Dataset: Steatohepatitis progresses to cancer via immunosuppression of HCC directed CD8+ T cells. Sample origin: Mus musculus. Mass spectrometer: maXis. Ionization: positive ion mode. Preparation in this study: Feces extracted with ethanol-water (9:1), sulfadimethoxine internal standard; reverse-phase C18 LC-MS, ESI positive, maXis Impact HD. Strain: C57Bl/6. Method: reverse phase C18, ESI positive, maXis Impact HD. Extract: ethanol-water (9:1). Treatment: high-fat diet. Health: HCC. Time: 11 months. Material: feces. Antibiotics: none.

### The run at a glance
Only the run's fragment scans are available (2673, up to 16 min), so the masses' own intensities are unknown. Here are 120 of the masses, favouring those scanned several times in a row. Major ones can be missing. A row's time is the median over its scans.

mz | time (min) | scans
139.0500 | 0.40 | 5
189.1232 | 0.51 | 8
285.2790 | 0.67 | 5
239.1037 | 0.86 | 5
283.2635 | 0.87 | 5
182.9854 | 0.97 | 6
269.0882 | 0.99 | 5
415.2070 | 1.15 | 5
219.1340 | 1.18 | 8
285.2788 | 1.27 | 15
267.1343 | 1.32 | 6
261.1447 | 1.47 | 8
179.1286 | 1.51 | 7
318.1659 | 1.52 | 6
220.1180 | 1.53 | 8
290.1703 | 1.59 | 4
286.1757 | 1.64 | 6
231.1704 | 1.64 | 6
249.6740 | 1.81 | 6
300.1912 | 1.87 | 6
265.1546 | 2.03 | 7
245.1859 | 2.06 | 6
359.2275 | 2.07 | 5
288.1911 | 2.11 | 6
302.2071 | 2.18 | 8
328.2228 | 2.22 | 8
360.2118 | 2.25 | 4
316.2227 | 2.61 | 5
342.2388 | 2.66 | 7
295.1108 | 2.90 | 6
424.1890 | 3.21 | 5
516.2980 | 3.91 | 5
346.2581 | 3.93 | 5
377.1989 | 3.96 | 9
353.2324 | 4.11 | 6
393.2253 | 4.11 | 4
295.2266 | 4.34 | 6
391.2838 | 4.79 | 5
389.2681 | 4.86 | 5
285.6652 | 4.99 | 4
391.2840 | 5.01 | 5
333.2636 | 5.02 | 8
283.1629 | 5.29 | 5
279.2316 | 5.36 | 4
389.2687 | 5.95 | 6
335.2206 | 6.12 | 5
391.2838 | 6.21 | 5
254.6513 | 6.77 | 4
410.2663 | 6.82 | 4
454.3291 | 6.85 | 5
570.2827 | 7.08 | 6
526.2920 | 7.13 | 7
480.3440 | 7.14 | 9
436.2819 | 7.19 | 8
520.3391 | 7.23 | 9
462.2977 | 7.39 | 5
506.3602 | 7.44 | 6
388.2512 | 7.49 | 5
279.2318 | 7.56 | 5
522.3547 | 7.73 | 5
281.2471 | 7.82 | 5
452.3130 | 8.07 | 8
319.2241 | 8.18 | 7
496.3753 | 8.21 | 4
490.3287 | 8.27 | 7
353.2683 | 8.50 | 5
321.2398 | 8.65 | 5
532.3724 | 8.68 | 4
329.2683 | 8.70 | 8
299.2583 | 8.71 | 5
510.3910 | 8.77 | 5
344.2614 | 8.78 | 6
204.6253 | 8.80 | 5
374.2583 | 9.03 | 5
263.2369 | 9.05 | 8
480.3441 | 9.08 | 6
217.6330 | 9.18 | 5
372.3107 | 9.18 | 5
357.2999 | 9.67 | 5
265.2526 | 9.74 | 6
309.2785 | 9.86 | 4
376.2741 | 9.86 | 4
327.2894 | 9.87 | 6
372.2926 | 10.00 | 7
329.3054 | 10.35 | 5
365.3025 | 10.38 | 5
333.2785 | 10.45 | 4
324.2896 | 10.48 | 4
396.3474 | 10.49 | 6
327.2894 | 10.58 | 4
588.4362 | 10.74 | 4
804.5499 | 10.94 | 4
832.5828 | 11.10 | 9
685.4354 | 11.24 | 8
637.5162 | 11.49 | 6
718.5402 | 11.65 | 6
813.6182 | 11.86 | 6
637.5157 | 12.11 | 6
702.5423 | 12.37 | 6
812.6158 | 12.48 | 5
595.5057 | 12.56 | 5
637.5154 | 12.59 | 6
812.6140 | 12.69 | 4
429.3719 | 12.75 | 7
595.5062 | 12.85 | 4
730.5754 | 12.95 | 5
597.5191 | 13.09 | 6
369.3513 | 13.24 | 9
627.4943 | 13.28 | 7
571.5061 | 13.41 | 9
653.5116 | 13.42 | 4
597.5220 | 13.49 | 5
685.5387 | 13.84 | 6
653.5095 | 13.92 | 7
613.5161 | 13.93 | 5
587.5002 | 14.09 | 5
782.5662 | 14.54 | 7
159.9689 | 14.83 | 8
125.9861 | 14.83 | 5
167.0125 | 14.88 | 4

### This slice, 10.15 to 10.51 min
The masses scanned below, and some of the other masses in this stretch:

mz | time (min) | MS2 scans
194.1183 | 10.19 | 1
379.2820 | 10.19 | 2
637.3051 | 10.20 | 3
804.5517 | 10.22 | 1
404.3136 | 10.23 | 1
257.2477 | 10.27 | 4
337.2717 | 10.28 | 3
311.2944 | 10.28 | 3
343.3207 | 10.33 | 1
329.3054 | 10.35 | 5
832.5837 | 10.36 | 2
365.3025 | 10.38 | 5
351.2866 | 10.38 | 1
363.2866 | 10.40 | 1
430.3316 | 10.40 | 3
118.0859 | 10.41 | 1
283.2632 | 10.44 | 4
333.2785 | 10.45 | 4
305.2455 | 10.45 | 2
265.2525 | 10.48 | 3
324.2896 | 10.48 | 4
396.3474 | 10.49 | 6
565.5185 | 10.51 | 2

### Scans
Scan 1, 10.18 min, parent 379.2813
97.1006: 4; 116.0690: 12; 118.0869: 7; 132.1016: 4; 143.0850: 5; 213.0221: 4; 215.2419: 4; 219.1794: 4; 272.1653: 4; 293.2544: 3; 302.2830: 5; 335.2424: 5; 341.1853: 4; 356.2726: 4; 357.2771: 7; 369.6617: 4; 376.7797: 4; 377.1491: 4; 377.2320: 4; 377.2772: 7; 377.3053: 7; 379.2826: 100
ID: The ion is C21H40NaO4+. A better scan would help confirm this.

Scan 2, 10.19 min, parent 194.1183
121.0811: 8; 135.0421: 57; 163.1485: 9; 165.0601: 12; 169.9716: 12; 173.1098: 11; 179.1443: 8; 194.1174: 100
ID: Best ion formula, uncertain: C11H16NO2+. A better scan would help confirm this.

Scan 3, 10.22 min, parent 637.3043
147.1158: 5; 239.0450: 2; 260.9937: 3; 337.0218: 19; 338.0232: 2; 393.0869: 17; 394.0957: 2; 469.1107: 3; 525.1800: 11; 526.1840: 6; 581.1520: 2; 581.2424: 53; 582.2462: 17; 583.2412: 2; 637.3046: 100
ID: Best ion formula, uncertain: C33H51O8P2+.
Possible structures for C33H50O8P2 [M+H]+ (probability):
  CC(C)(C)c1ccc(OP2(=O)OCC3(CO2)COP(=O)(Oc2ccc(C(C)(C)C)cc2C(C)(C)C)OC3)c(C(C)(C)C)c1 (47%)
  not listed (53%)
Fragment ions:
  637.3046: C33H51O8P2+ precursor
  581.2424: C29H43O8P2+ loss of C4H8
  525.1800: C25H35O8P2+
  393.0869: C15H23O8P2+
  147.1158: C11H15+

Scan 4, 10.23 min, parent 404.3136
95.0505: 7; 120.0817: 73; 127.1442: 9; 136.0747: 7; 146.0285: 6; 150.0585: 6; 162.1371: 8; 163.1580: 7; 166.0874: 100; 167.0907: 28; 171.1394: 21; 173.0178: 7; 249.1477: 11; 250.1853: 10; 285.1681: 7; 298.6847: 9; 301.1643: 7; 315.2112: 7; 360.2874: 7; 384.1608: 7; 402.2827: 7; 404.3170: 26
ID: The ion is C25H42NO3+. A better scan would help confirm this.

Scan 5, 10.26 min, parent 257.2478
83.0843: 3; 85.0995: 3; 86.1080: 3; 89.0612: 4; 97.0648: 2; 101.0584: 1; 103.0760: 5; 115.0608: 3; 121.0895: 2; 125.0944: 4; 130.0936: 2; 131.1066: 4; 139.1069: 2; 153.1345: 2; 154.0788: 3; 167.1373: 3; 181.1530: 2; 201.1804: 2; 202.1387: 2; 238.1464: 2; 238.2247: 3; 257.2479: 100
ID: Likely formula C16H32O2 ([M+H]+, ion C16H33O2+).

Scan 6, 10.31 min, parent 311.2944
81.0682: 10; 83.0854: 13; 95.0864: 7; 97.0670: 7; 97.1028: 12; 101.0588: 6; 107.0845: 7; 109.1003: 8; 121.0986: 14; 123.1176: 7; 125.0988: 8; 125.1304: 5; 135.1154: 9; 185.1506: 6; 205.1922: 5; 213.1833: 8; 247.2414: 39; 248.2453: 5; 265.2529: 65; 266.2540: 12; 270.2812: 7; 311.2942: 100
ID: Tentatively the lipid FA 18:1 ethyl ester (C20H38O2, [M+H]+). A better scan would help confirm this.
Fragment ions:
  311.2942: C20H39O2+ precursor
  265.2529: C18H33O+ loss of C2H6O
  247.2414: C18H31+
  123.1176: C9H15+
  109.1003: C8H13+
  107.0845: C8H11+
  101.0588: C5H9O2+
  83.0854: C6H11+

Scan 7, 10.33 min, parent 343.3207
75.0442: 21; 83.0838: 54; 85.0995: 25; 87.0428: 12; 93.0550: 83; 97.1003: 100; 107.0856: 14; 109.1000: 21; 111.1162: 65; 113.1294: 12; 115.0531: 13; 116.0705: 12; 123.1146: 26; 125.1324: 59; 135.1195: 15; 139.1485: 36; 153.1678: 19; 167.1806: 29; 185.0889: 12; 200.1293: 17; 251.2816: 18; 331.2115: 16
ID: The ion is C21H43O3+.
Fragment ions:
  139.1485: C10H19+
  125.1324: C9H17+
  111.1162: C8H15+
  107.0856: C8H11+
  97.1003: C7H13+
  93.0550: C3H9O3+
  75.0442: C3H7O2+

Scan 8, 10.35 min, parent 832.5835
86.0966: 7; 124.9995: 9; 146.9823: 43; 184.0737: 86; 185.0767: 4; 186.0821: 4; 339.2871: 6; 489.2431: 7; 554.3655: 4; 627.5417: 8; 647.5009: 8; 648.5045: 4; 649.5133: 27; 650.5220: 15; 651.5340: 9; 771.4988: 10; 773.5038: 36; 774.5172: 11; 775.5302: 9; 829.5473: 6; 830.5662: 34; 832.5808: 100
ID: Best ion formula, uncertain: C46H84NNaO8P+.
Fragment ions:
  832.5808: C46H84NNaO8P+ precursor
  774.5172: C43H76NaO8P+•
  650.5220: C37H74NNaO4P+
  339.2871: C19H40NaO3+
  146.9823: C2H5NaO4P+
  86.0966: C5H12N+

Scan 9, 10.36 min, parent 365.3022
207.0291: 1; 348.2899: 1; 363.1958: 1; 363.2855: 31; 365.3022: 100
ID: The ion is C21H42NaO3+. This ion alone may not settle the call.

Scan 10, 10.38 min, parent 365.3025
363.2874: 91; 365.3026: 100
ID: The ion is C21H42NaO3+. This ion alone may not settle the call.

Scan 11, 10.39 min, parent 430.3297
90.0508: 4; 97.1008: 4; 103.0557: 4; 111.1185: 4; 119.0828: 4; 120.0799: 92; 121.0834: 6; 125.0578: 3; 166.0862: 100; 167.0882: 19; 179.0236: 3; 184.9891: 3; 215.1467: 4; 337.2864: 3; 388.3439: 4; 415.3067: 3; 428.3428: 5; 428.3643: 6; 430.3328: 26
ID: The ion is C27H44NO3+. A better scan would help confirm this.
Fragment ions:
  430.3328: C27H44NO3+ precursor
  166.0862: C9H12NO2+
  120.0799: C8H10N+

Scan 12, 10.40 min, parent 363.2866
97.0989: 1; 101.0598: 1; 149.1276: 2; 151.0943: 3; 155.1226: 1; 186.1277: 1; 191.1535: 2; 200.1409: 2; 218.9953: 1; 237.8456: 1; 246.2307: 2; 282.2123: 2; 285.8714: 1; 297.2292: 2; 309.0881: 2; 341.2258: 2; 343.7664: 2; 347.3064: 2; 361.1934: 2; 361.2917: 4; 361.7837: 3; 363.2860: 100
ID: Best ion formula, uncertain: C21H40NaO3+. This ion alone may not settle the call.

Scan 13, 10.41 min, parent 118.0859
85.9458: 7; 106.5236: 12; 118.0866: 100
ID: Best ion formula, uncertain: C5H12NO2+. A better scan would help confirm this.

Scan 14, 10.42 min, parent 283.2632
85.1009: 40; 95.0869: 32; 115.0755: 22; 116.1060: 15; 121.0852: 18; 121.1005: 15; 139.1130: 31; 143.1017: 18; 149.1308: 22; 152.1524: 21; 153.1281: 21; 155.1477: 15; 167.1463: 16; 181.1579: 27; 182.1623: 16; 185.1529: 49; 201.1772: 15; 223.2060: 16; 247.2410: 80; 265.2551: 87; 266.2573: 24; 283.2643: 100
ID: The ion is C18H35O2+.

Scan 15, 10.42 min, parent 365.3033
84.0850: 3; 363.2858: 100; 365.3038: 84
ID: The ion is C21H42NaO3+. This ion alone may not settle the call.

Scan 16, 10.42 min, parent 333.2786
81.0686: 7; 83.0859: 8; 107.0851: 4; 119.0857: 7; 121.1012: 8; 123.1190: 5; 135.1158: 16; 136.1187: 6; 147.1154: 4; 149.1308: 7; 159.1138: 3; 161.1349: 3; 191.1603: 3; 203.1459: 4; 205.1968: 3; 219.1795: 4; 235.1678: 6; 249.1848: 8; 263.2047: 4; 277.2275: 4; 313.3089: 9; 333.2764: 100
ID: The ion is C22H37O2+.

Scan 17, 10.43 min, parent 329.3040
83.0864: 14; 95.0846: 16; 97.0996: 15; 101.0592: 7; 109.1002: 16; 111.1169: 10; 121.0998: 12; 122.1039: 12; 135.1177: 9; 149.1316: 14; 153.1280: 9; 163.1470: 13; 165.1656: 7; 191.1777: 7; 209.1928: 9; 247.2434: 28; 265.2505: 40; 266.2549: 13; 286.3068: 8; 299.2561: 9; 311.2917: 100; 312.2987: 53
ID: The ion is C20H41O3+. A better scan would help confirm this.

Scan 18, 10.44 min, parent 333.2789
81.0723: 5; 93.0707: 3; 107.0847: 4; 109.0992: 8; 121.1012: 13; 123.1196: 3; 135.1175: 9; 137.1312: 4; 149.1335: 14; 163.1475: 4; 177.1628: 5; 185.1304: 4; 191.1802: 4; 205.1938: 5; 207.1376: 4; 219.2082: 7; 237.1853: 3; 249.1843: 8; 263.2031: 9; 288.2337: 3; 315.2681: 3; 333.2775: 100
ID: The ion is C22H37O2+.

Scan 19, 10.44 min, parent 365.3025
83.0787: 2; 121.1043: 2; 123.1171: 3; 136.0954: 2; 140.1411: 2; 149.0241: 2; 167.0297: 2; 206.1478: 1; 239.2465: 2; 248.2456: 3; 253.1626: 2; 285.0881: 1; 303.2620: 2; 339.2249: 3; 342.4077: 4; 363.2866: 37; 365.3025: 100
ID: Best ion formula, uncertain: C21H42NaO3+.

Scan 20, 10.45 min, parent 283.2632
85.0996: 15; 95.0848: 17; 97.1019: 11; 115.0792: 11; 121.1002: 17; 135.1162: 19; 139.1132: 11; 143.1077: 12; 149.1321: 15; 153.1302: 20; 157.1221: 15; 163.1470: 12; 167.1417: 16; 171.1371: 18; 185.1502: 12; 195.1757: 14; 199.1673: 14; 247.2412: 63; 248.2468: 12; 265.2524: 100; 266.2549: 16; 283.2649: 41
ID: The ion is C18H35O2+. A better scan would help confirm this.
Fragment ions:
  283.2649: C18H35O2+ precursor
  265.2524: C18H33O+ loss of H2O
  247.2412: C18H31+ loss of 2 H2O
  171.1371: C10H19O2+
  157.1221: C9H17O2+
  149.1321: C11H17+
  135.1162: C10H15+
  121.1002: C9H13+
  97.1019: C7H13+
  95.0848: C7H11+

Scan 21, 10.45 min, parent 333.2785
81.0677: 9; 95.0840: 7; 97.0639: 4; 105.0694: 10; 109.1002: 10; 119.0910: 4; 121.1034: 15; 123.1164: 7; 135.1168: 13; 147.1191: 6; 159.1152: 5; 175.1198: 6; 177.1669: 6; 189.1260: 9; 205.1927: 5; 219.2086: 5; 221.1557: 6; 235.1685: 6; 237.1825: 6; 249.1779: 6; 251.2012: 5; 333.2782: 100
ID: The ion is C22H37O2+.

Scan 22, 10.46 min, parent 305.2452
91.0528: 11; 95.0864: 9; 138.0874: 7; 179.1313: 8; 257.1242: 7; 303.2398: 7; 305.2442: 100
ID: The ion is C18H34NaO2+. This ion alone may not settle the call.

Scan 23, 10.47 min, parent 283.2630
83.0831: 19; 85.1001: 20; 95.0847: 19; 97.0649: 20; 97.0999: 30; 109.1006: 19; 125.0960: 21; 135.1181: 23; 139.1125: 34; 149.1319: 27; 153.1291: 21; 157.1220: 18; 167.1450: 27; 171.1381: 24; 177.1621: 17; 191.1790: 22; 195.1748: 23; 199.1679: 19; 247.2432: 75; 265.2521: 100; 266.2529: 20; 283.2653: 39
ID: The ion is C18H35O2+. A better scan would help confirm this.
Fragment ions:
  283.2653: C18H35O2+ precursor
  265.2521: C18H33O+ loss of H2O
  195.1748: C13H23O+ loss of C5H12O
  171.1381: C10H19O2+
  157.1220: C9H17O2+
  149.1319: C11H17+
  139.1125: C9H15O+
  125.0960: C8H13O+
  109.1006: C8H13+
  97.0649: C6H9O+
  95.0847: C7H11+
  85.1001: C6H13+

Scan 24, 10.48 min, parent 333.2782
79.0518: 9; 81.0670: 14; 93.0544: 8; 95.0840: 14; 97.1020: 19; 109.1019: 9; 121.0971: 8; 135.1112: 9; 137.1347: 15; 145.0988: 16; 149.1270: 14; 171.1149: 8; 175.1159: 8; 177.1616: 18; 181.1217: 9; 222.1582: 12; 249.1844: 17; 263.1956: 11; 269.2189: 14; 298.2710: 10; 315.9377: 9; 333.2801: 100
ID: Best ion formula, uncertain: C22H37O2+.

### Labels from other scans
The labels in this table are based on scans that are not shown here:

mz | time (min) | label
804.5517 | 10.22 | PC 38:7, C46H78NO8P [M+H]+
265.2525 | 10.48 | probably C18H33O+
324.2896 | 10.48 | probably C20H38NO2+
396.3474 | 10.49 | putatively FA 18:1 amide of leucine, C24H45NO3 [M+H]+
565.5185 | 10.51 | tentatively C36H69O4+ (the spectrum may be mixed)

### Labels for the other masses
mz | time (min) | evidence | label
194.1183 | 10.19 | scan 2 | tentatively C11H16NO2+
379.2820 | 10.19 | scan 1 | probably C21H40NaO4+
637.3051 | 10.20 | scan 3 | tentatively C33H51O8P2+
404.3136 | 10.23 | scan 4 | probably C25H42NO3+
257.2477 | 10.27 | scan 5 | probably C16H32O2 [M+H]+
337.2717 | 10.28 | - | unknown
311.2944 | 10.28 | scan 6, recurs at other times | tentatively FA 18:1 ethyl ester, C20H38O2 [M+H]+ (perhaps background, or a peak's tail)
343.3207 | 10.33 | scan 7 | C21H43O3+
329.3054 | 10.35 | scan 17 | probably C20H41O3+
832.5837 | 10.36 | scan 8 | tentatively C46H84NNaO8P+
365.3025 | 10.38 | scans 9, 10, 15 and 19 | probably C21H42NaO3+
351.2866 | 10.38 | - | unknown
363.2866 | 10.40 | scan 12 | tentatively C21H40NaO3+
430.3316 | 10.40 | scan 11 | probably C27H44NO3+
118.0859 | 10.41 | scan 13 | tentatively C5H12NO2+
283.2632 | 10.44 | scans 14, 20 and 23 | probably C18H35O2+
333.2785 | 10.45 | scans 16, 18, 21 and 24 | probably C22H37O2+
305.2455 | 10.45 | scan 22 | probably C18H34NaO2+